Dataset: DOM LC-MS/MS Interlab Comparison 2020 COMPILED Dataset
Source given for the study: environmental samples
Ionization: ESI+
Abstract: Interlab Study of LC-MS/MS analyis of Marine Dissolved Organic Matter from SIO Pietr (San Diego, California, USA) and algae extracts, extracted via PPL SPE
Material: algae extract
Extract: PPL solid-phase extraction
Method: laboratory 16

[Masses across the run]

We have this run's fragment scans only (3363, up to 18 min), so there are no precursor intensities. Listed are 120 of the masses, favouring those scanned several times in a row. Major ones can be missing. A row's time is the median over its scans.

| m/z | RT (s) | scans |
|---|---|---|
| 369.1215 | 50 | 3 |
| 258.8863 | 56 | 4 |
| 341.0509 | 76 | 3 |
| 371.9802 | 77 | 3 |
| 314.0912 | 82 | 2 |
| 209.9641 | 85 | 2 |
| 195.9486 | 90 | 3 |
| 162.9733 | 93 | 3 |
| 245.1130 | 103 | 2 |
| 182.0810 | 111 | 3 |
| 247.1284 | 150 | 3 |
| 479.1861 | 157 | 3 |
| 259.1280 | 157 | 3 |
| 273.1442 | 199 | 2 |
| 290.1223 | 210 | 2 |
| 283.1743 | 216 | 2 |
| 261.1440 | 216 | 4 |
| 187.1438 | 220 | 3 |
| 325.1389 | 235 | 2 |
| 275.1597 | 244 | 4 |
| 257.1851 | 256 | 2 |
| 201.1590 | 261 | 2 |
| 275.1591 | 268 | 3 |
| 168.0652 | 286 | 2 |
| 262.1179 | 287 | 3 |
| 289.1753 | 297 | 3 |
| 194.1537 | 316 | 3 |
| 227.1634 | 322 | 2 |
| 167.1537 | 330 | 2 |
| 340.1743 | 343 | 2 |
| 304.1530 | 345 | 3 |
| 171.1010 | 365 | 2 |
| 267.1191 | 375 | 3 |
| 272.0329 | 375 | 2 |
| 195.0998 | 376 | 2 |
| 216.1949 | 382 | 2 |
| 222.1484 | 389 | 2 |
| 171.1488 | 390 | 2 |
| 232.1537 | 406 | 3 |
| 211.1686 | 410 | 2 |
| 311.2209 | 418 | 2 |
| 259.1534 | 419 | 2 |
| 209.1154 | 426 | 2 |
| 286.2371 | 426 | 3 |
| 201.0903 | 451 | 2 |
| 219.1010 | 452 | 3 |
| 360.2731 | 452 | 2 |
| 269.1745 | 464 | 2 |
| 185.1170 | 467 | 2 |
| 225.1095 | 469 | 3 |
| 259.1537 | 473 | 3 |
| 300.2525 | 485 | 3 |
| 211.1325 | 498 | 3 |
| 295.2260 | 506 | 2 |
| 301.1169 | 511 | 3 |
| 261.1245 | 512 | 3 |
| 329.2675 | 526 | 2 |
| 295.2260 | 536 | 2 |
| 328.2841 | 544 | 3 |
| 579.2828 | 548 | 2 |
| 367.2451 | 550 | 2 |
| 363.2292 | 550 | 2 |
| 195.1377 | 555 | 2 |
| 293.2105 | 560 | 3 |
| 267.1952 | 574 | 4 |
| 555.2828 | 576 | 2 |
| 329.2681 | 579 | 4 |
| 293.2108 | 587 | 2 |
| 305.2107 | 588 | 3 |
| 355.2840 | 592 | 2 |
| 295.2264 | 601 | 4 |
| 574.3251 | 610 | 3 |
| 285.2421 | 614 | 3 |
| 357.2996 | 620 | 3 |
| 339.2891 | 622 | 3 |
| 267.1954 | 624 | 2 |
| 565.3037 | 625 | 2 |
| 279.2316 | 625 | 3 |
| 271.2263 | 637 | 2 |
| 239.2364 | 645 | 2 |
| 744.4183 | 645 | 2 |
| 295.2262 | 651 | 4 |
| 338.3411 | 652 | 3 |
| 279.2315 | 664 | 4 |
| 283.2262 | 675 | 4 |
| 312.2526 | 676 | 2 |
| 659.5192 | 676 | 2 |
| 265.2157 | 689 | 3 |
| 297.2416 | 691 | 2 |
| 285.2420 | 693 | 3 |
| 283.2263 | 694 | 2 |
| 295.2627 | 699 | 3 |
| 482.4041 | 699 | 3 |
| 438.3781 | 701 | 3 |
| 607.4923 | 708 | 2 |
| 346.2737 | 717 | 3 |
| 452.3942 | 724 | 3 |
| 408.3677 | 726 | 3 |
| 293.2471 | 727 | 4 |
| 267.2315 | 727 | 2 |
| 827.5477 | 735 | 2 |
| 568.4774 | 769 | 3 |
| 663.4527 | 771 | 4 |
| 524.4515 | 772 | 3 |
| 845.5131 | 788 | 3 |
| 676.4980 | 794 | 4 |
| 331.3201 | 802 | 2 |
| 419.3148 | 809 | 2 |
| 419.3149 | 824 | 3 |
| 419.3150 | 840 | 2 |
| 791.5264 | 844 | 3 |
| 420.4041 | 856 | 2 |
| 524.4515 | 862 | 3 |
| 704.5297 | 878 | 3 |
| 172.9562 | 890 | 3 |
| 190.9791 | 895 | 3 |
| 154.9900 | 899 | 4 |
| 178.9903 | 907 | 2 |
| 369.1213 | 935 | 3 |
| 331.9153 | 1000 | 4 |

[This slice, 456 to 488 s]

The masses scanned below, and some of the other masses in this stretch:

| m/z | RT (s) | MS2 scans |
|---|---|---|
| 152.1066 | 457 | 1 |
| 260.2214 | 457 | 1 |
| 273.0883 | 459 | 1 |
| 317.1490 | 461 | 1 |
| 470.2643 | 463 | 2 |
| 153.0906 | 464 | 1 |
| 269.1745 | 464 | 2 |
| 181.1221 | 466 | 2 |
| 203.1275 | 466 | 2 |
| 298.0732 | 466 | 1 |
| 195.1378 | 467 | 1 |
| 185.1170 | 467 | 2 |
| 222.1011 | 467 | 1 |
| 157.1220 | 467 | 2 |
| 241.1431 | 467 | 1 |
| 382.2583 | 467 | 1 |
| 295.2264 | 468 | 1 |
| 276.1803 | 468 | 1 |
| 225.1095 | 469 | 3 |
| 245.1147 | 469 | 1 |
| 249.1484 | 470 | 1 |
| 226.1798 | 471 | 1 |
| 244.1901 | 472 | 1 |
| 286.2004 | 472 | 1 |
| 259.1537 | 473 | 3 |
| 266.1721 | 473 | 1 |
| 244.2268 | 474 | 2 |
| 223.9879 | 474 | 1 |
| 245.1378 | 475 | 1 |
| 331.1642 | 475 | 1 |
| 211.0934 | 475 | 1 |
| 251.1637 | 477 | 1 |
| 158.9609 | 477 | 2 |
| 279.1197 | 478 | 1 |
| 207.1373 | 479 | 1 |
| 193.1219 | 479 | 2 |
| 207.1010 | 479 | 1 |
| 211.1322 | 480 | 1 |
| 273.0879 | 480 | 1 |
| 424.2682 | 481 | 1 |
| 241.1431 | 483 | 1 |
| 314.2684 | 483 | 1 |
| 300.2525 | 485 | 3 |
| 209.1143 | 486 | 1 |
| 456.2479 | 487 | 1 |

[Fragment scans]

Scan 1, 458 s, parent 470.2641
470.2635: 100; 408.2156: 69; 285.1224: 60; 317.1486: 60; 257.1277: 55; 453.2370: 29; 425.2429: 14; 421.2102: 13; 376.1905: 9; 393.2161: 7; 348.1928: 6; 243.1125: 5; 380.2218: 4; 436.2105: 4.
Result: Composition C26H36N3O5+; not identified further. (p = 0.92).
Peak formulas, by exact mass:
- 470.2635 precursor
- 453.2370 C26H33N2O5+
- 425.2429 C25H33N2O4+
- 421.2102 C25H29N2O4+
- 408.2156 C25H30NO4+
- 393.2161 C24H29N2O3+
- 380.2218 C24H30NO3+
- 376.1905 C24H26NO3+
- 317.1486 C17H21N2O4+
- 285.1224 C16H17N2O3+
- 257.1277 C15H17N2O2+
- 243.1125 C14H15N2O2+

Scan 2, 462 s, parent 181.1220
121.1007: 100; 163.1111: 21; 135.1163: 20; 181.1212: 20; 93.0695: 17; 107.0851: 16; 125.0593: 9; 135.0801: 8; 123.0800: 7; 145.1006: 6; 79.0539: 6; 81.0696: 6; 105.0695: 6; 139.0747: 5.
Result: Composition C11H17O2+; not identified further. (p = 1.00).
Peak formulas, by exact mass:
- 181.1212 precursor
- 163.1111 C11H15O+
- 145.1006 C11H13+
- 139.0747 C8H11O2+
- 135.1163 C10H15+
- 135.0801 C9H11O+
- 125.0593 C7H9O2+
- 123.0800 C8H11O+
- 121.1007 C9H13+
- 107.0851 C8H11+
- 105.0695 C8H9+
- 93.0695 C7H9+
- 81.0696 C6H9+
- 79.0539 C6H7+

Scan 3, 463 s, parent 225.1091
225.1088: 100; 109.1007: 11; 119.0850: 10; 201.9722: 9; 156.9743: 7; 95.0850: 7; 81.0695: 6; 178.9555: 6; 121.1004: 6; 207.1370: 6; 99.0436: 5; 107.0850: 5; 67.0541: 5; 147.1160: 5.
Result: Ion formula probably C10H18NaO4+. This scan alone may not settle the call. (p = 0.76).
Peak formulas, by exact mass:
- 225.1088 precursor
- 121.1004 C9H13+
- 119.0850 C9H11+
- 109.1007 C8H13+
- 107.0850 C8H11+
- 99.0436 C5H7O2+
- 95.0850 C7H11+
- 81.0695 C6H9+
- 67.0541 C5H7+

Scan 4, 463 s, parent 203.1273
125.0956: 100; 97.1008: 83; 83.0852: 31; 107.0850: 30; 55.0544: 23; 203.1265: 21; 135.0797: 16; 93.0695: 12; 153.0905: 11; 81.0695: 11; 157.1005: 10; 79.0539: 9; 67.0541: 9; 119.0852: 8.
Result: [M+H]+ of C10H18O4; best candidate, uncertain: COC(=O)CCCCCCCC(=O)O. (p = 0.64).
Structure candidates for C10H18O4 [M+H]+, most likely first:
- COC(=O)CCCCCCCC(=O)O: 64%
- Sebacic acid, O=C(O)CCCCCCCCC(=O)O: 9%
- not listed: 27%
Peak formulas, by exact mass:
- 203.1265 precursor
- 153.0905 C9H13O2+
- 135.0797 C9H11O+
- 125.0956 C8H13O+
- 119.0852 C9H11+
- 107.0850 C8H11+
- 97.1008 C7H13+
- 93.0695 C7H9+
- 83.0852 C6H11+
- 81.0695 C6H9+
- 79.0539 C6H7+
- 67.0541 C5H7+
- 55.0544 C4H7+

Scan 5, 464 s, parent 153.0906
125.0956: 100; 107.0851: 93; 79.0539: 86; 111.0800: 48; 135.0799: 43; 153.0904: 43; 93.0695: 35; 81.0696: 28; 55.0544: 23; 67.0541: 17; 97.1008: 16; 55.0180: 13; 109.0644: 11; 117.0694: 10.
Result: Composition C9H13O2+; not identified further. (p = 1.00).
Peak formulas, by exact mass:
- 153.0904 precursor
- 135.0799 C9H11O+
- 125.0956 C8H13O+
- 117.0694 C9H9+
- 111.0800 C7H11O+
- 109.0644 C7H9O+
- 107.0851 C8H11+
- 97.1008 C7H13+
- 93.0695 C7H9+
- 81.0696 C6H9+
- 79.0539 C6H7+
- 67.0541 C5H7+
- 55.0544 C4H7+
- 55.0180 C3H3O+

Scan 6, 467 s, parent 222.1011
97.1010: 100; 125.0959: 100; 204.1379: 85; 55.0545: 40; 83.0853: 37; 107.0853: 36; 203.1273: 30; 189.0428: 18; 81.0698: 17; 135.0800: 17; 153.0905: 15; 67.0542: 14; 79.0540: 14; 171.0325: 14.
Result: Fragments with one fitting formula: 83.0853 C6H11+, 81.0698 C6H9+, 79.0540 C6H7+, 67.0542 C5H7+, 55.0545 C4H7+.

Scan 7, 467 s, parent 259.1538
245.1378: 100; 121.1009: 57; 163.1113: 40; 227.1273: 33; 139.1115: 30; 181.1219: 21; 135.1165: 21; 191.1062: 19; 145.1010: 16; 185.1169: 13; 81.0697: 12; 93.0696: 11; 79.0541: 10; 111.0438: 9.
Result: Ion C13H23O5+, likely [M+H]+ of C13H22O5; structure open. (p = 0.96).
Peak formulas, by exact mass:
- 245.1378 C12H21O5+
- 227.1273 C12H19O4+
- 191.1062 C12H15O2+
- 185.1169 C10H17O3+
- 181.1219 C11H17O2+
- 163.1113 C11H15O+
- 145.1010 C11H13+
- 139.1115 C9H15O+
- 135.1165 C10H15+
- 121.1009 C9H13+
- 111.0438 C6H7O2+
- 93.0696 C7H9+
- 81.0697 C6H9+
- 79.0541 C6H7+

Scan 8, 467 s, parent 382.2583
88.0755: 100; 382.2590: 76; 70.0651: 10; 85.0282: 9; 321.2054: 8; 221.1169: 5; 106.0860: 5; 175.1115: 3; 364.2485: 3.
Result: Ion C21H36NO5+, likely [M+H]+ of C21H35NO5; structure open. (p = 0.94).
Peak formulas, by exact mass:
- 382.2590 precursor
- 321.2054 C19H29O4+
- 221.1169 C13H17O3+
- 106.0860 C4H12NO2+
- 88.0755 C4H10NO+
- 85.0282 C4H5O2+
- 70.0651 C4H8N+

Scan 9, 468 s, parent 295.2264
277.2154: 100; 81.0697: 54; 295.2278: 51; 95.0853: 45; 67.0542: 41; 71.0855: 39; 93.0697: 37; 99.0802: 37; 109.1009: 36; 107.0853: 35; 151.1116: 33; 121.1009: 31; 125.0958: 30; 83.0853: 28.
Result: FA 18:3;O, C18H30O3, [M+H]+ (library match). The places of the oxygens and of any double bond are not determined.
Peak formulas, by exact mass:
- 295.2278 precursor
- 277.2154 C18H29O2+
- 151.1116 C10H15O+
- 125.0958 C8H13O+
- 121.1009 C9H13+
- 109.1009 C8H13+
- 107.0853 C8H11+
- 99.0802 C6H11O+
- 95.0853 C7H11+
- 93.0697 C7H9+
- 83.0853 C6H11+
- 81.0697 C6H9+
- 71.0855 C5H11+
- 67.0542 C5H7+

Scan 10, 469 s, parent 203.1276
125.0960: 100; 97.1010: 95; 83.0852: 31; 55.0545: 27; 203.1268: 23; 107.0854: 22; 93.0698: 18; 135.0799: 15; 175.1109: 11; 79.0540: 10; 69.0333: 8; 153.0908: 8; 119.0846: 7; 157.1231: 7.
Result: Composition C10H19O4+; not identified further. (p = 1.00).
Peak formulas, by exact mass:
- 203.1268 precursor
- 153.0908 C9H13O2+
- 135.0799 C9H11O+
- 125.0960 C8H13O+
- 119.0846 C9H11+
- 107.0854 C8H11+
- 97.1010 C7H13+
- 93.0698 C7H9+
- 83.0852 C6H11+
- 79.0540 C6H7+
- 69.0333 C4H5O+
- 55.0545 C4H7+

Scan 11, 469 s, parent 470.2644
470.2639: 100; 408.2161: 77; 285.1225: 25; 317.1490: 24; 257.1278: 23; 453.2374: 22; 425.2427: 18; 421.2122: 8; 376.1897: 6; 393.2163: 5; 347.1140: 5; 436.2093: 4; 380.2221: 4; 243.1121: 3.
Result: Composition C26H36N3O5+; not identified further. (p = 0.92).
Peak formulas, by exact mass:
- 470.2639 precursor
- 453.2374 C26H33N2O5+
- 425.2427 C25H33N2O4+
- 421.2122 C25H29N2O4+
- 408.2161 C25H30NO4+
- 393.2163 C24H29N2O3+
- 380.2221 C24H30NO3+
- 376.1897 C24H26NO3+
- 317.1490 C17H21N2O4+
- 285.1225 C16H17N2O3+
- 257.1278 C15H17N2O2+

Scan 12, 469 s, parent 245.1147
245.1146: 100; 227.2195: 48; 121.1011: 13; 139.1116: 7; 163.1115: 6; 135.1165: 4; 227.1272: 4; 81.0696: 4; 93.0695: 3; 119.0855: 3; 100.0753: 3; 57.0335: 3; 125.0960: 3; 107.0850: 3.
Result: Composition C13H18NaO3+; not identified further. This ion alone may not settle the call.

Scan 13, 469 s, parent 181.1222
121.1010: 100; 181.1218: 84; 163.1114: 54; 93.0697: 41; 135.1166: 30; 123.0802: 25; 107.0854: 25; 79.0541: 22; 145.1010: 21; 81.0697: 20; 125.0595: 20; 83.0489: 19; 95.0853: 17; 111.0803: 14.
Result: Composition C11H17O2+; not identified further. (p = 1.00).
Peak formulas, by exact mass:
- 181.1218 precursor
- 163.1114 C11H15O+
- 145.1010 C11H13+
- 135.1166 C10H15+
- 125.0595 C7H9O2+
- 123.0802 C8H11O+
- 121.1010 C9H13+
- 111.0803 C7H11O+
- 107.0854 C8H11+
- 95.0853 C7H11+
- 93.0697 C7H9+
- 83.0489 C5H7O+
- 81.0697 C6H9+
- 79.0541 C6H7+

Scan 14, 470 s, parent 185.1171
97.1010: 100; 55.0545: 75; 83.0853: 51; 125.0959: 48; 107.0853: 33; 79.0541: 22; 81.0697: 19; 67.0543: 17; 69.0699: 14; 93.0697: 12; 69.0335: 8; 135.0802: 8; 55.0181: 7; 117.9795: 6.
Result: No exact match. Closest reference: Azelaic acid, O=C(O)CCCCCCCC(=O)O ([M+H-H2O]+ 171.1016), shifted by +14.0157 (+CH2). Ion formula C10H17O3+. Likely change: one more CH2 (methylated form or homolog). The scaffold is a hypothesis.
Peak formulas, by exact mass:
- 135.0802 C9H11O+
- 125.0959 C8H13O+
- 107.0853 C8H11+
- 97.1010 C7H13+
- 93.0697 C7H9+
- 83.0853 C6H11+
- 81.0697 C6H9+
- 79.0541 C6H7+
- 69.0699 C5H9+
- 69.0335 C4H5O+
- 67.0543 C5H7+
- 55.0545 C4H7+
- 55.0181 C3H3O+

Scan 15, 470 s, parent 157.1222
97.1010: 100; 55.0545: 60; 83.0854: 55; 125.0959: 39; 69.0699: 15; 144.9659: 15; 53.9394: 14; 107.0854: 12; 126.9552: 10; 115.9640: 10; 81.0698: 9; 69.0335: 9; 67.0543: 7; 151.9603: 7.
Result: Ion C9H17O2+, likely [M+H]+ of C9H16O2; structure open. (p = 0.86).
Peak formulas, by exact mass:
- 125.0959 C8H13O+
- 107.0854 C8H11+
- 97.1010 C7H13+
- 83.0854 C6H11+
- 81.0698 C6H9+
- 69.0699 C5H9+
- 69.0335 C4H5O+
- 67.0543 C5H7+
- 55.0545 C4H7+

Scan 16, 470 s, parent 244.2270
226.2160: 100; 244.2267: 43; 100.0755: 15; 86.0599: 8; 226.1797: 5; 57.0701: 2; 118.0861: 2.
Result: Ion C14H30NO2+, likely [M+H]+ of C14H29NO2; structure open. (p = 0.94).
Peak formulas, by exact mass:
- 244.2267 precursor
- 226.2160 C14H28NO+
- 100.0755 C5H10NO+
- 86.0599 C4H8NO+

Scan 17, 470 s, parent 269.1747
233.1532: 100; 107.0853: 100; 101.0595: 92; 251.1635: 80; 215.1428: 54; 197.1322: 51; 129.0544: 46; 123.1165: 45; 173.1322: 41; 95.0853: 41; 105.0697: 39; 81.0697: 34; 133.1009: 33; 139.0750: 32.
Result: Composition C15H25O4+; not identified further. (p = 1.00).
Peak formulas, by exact mass:
- 251.1635 C15H23O3+
- 233.1532 C15H21O2+
- 215.1428 C15H19O+
- 197.1322 C15H17+
- 173.1322 C13H17+
- 139.0750 C8H11O2+
- 133.1009 C10H13+
- 129.0544 C6H9O3+
- 123.1165 C9H15+
- 107.0853 C8H11+
- 105.0697 C8H9+
- 101.0595 C5H9O2+
- 95.0853 C7H11+
- 81.0697 C6H9+

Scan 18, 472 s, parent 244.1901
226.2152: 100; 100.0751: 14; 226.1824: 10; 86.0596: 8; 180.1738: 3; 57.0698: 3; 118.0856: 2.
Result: Ion C13H26NO3+, likely [M+H]+ of C13H25NO3; structure open. Much of the strong signal is not assigned to this ion.

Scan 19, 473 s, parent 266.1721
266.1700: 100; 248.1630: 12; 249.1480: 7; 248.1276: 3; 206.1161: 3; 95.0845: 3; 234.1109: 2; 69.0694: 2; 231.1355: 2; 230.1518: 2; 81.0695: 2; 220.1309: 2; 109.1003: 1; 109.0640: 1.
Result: Elutes with scan 18, and together they fit one molecule, C13H25NO3, as [M+H]+ there and [M+Na]+ here. Going by this scan only: Mass differences fit H2O + NH3 to 231.1355, 2 H2O to 230.1518, C2H6O to 220.1309. Fragments with one fitting formula: 109.1003 C8H13+, 81.0695 C6H9+, 69.0694 C5H9+.

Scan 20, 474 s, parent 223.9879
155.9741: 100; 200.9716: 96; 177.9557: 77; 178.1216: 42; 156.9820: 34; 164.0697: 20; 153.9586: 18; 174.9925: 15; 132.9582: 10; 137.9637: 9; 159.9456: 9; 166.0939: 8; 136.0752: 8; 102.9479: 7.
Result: Likely inorganic or metal-containing ion. (p = 0.80)

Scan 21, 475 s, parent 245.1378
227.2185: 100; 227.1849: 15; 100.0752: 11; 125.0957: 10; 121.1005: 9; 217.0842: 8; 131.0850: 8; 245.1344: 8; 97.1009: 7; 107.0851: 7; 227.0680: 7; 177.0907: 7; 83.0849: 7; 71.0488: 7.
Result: Composition C12H21O5+; not identified further. This scan alone may not settle the call. Much of the strong signal is not assigned to this ion.

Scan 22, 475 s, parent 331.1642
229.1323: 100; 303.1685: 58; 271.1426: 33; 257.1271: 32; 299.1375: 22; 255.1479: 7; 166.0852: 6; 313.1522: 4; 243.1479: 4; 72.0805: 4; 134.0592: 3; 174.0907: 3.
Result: Ion C18H23N2O4+, likely [M+H]+ of C18H22N2O4; structure open. (p = 0.87).
Peak formulas, by exact mass:
- 303.1685 C17H23N2O3+
- 299.1375 C17H19N2O3+
- 271.1426 C16H19N2O2+
- 257.1271 C15H17N2O2+
- 255.1479 C16H19N2O+
- 229.1323 C14H17N2O+
- 166.0852 C9H12NO2+

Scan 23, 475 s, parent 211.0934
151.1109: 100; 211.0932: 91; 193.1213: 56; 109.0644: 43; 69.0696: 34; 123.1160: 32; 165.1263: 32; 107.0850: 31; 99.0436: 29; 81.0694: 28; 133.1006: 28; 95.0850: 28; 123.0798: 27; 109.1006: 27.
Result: Ion formula probably C9H16NaO4+. This scan alone may not settle the call. (p = 0.86).
Peak formulas, by exact mass:
- 211.0932 precursor
- 123.0798 C8H11O+
- 109.1006 C8H13+
- 109.0644 C7H9O+
- 107.0850 C8H11+
- 99.0436 C5H7O2+
- 95.0850 C7H11+
- 81.0694 C6H9+
- 69.0696 C5H9+

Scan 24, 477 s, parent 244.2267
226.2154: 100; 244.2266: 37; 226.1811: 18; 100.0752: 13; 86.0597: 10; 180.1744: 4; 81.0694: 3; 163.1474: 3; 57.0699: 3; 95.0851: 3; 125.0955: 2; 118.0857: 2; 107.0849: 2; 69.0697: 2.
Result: Ion C14H30NO2+, likely [M+H]+ of C14H29NO2; structure open. (p = 0.83).
Peak formulas, by exact mass:
- 244.2266 precursor
- 226.2154 C14H28NO+
- 180.1744 C12H22N+
- 100.0752 C5H10NO+
- 86.0597 C4H8NO+

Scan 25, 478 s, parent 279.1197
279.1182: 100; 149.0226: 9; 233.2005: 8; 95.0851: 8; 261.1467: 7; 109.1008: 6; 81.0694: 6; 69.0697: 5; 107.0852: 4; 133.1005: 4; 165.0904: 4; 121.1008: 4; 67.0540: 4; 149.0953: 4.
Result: Composition C13H20NaO5+; not identified further. This ion alone may not settle the call. (p = 0.97).
Peak formulas, by exact mass:
- 279.1182 precursor
- 165.0904 C10H13O2+
- 149.0953 C10H13O+
- 149.0226 C8H5O3+
- 133.1005 C10H13+
- 121.1008 C9H13+
- 109.1008 C8H13+
- 107.0852 C8H11+
- 95.0851 C7H11+
- 81.0694 C6H9+
- 69.0697 C5H9+
- 67.0540 C5H7+

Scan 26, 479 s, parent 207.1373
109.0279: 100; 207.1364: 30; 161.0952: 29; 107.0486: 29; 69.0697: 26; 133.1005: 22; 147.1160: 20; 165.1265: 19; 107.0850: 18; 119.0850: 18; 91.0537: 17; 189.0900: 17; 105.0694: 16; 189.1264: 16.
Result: Composition C13H19O2+; not identified further. (p = 0.99).
Peak formulas, by exact mass:
- 207.1364 precursor
- 189.1264 C13H17O+
- 165.1265 C11H17O+
- 161.0952 C11H13O+
- 147.1160 C11H15+
- 133.1005 C10H13+
- 119.0850 C9H11+
- 109.0279 C6H5O2+
- 107.0850 C8H11+
- 107.0486 C7H7O+
- 105.0694 C8H9+
- 91.0537 C7H7+
- 69.0697 C5H9+

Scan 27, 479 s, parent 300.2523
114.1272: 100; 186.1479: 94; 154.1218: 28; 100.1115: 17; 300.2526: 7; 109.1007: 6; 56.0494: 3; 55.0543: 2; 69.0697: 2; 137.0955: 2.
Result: Ion formula probably C17H34NO3+. (p = 0.86).
Peak formulas, by exact mass:
- 300.2526 precursor
- 186.1479 C10H20NO2+
- 154.1218 C9H16NO+
- 114.1272 C7H16N+
- 109.1007 C8H13+
- 100.1115 C6H14N+

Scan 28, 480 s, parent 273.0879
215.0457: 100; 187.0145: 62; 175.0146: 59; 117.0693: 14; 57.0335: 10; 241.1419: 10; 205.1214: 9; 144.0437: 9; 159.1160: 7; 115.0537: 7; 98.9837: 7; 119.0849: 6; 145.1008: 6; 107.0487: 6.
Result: Ion formula probably C12H18O5P+. This scan alone may not settle the call. (p = 0.73).
Peak formulas, by exact mass:
- 215.0457 C9H12O4P+
- 187.0145 C7H8O4P+
- 175.0146 C6H8O4P+
- 145.1008 C11H13+
- 119.0849 C9H11+
- 117.0693 C9H9+
- 115.0537 C9H7+
- 107.0487 C7H7O+
- 98.9837 H4O4P+
- 57.0335 C3H5O+

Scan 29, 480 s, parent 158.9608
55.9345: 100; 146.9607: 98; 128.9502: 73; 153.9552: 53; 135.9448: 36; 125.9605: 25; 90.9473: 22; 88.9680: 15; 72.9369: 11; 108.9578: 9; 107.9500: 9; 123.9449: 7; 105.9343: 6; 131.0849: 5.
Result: Likely inorganic or metal-containing ion. (p = 0.80)

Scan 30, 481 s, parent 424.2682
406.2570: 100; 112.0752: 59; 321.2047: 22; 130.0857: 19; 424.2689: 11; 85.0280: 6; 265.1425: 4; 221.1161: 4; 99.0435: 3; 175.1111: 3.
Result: Ion C23H38NO6+, likely [M+H]+ of C23H37NO6; structure open. (p = 0.72).
Peak formulas, by exact mass:
- 424.2689 precursor
- 406.2570 C23H36NO5+
- 321.2047 C19H29O4+
- 265.1425 C15H21O4+
- 130.0857 C6H12NO2+
- 112.0752 C6H10NO+
- 85.0280 C4H5O2+

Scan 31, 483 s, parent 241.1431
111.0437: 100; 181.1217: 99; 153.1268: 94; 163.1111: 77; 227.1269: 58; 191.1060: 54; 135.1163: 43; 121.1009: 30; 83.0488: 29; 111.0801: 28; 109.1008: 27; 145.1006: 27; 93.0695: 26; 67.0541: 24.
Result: Ion C13H21O4+, likely [M+H]+ of C13H20O4; structure open. (p = 0.71).
Structure candidates for C13H20O4 [M+H]+, most likely first:
- methyl 7-(3-hydroxy-5-oxocyclopenten-1-yl)heptanoate, COC(=O)CCCCCCC1=CC(O)CC1=O: 9%
- methyl 7-(2,5-dioxocyclopentyl)heptanoate, COC(=O)CCCCCCC1C(=O)CCC1=O: 9%
- methyl 7-(2-methyl-5-oxo-2H-furan-4-yl)heptanoate, COC(=O)CCCCCCC1=CC(C)OC1=O: 4%
- methyl 7-(4-hydroxy-5-oxocyclopenten-1-yl)heptanoate, COC(=O)CCCCCCC1=CCC(O)C1=O: 4%
- not listed: 74%
Peak formulas, by exact mass:
- 227.1269 C12H19O4+
- 191.1060 C12H15O2+
- 181.1217 C11H17O2+
- 163.1111 C11H15O+
- 153.1268 C10H17O+
- 145.1006 C11H13+
- 135.1163 C10H15+
- 121.1009 C9H13+
- 111.0801 C7H11O+
- 111.0437 C6H7O2+
- 109.1008 C8H13+
- 93.0695 C7H9+
- 83.0488 C5H7O+
- 67.0541 C5H7+

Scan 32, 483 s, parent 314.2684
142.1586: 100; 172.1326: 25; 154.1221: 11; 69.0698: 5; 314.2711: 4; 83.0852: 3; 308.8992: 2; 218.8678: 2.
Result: Composition C18H36NO3+; not identified further. (p = 0.99).
Peak formulas, by exact mass:
- 314.2711 precursor
- 172.1326 C9H18NO2+
- 154.1221 C9H16NO+
- 142.1586 C9H20N+
- 69.0698 C5H9+

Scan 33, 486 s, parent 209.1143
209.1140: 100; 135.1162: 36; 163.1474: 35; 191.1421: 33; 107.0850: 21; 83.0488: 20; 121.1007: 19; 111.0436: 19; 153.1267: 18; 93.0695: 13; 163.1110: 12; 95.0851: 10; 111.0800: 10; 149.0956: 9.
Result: Ion formula probably C10H18NaO3+. This scan alone may not settle the call. (p = 0.87).
Peak formulas, by exact mass:
- 209.1140 precursor
- 149.0956 C10H13O+
- 135.1162 C10H15+
- 121.1007 C9H13+
- 111.0800 C7H11O+
- 111.0436 C6H7O2+
- 107.0850 C8H11+
- 95.0851 C7H11+
- 93.0695 C7H9+
- 83.0488 C5H7O+

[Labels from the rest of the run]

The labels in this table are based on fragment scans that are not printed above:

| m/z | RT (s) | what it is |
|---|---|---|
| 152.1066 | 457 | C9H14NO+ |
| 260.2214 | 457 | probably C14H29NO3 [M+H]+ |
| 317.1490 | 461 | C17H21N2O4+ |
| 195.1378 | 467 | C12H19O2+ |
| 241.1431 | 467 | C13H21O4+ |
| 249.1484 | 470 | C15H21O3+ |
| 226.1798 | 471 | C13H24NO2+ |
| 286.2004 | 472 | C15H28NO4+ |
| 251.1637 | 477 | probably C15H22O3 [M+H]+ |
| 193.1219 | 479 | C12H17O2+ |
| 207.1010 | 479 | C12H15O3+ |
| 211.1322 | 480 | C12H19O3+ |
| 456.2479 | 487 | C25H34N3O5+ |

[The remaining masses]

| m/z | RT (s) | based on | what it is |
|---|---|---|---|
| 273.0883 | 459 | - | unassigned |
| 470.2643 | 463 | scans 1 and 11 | C26H36N3O5+ |
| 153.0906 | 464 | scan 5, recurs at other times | C9H13O2+ (perhaps background, or a peak's tail) |
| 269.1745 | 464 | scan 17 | C15H25O4+ |
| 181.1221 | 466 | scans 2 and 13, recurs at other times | C11H17O2+ (perhaps background, or a peak's tail) |
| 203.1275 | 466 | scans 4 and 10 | tentatively COC(=O)CCCCCCCC(=O)O, C10H18O4 [M+H]+ |
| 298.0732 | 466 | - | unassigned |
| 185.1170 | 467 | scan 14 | C10H17O3+ |
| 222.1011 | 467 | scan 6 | unassigned |
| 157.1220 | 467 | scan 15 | probably C9H16O2 [M+H]+ |
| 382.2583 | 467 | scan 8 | probably C21H35NO5 [M+H]+ |
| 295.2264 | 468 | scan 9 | putatively FA 18:3;O, C18H30O3 [M+H]+ |
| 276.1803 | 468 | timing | probably [M+NH4]+ of the molecule that gives 259.1537 (C13H22O5) |
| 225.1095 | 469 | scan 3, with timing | probably [M+Na]+ of the molecule that gives 203.1275 (tentatively COC(=O)CCCCCCCC(=O)O) |
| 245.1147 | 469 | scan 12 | probably C13H18NaO3+ |
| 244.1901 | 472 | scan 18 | probably C13H25NO3 [M+H]+ (the spectrum may be mixed) |
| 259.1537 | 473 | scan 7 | probably C13H22O5 [M+H]+ |
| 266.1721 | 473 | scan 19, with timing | probably [M+Na]+ of the molecule that gives 244.1901 (C13H25NO3) |
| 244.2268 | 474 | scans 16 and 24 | probably C14H29NO2 [M+H]+ |
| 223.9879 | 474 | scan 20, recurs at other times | probably an inorganic or metal-containing ion (perhaps background, or a peak's tail) |
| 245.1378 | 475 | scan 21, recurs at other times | probably C12H21O5+ (the spectrum may be mixed) (perhaps background, or a peak's tail) |
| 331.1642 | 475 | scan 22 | probably C18H22N2O4 [M+H]+ |
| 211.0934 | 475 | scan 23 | tentatively C9H16NaO4+ |
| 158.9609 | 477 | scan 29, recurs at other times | probably an inorganic or metal-containing ion (perhaps background, or a peak's tail) |
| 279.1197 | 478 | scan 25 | probably C13H20NaO5+ |
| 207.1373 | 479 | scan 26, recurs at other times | C13H19O2+ (perhaps background, or a peak's tail) |
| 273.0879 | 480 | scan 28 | tentatively C12H18O5P+ |
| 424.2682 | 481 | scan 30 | probably C23H37NO6 [M+H]+ |
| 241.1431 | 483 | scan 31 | probably C13H20O4 [M+H]+ |
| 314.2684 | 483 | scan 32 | C18H36NO3+ |
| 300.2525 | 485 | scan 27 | tentatively C17H34NO3+ |
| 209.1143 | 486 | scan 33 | tentatively C10H18NaO3+ |

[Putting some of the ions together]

- At 466 s, 2 masses probably come from one molecule, tentatively COC(=O)CCCCCCCC(=O)O (C10H18O4): 203.1275 [M+H]+ and 225.1095 [M+Na]+.
- At 472 s, 2 masses probably come from one molecule, C13H25NO3: 244.1901 [M+H]+ and 266.1721 [M+Na]+.
- At 473 s, 2 masses probably come from one molecule, C13H22O5: 259.1537 [M+H]+ and 276.1803 [M+NH4]+.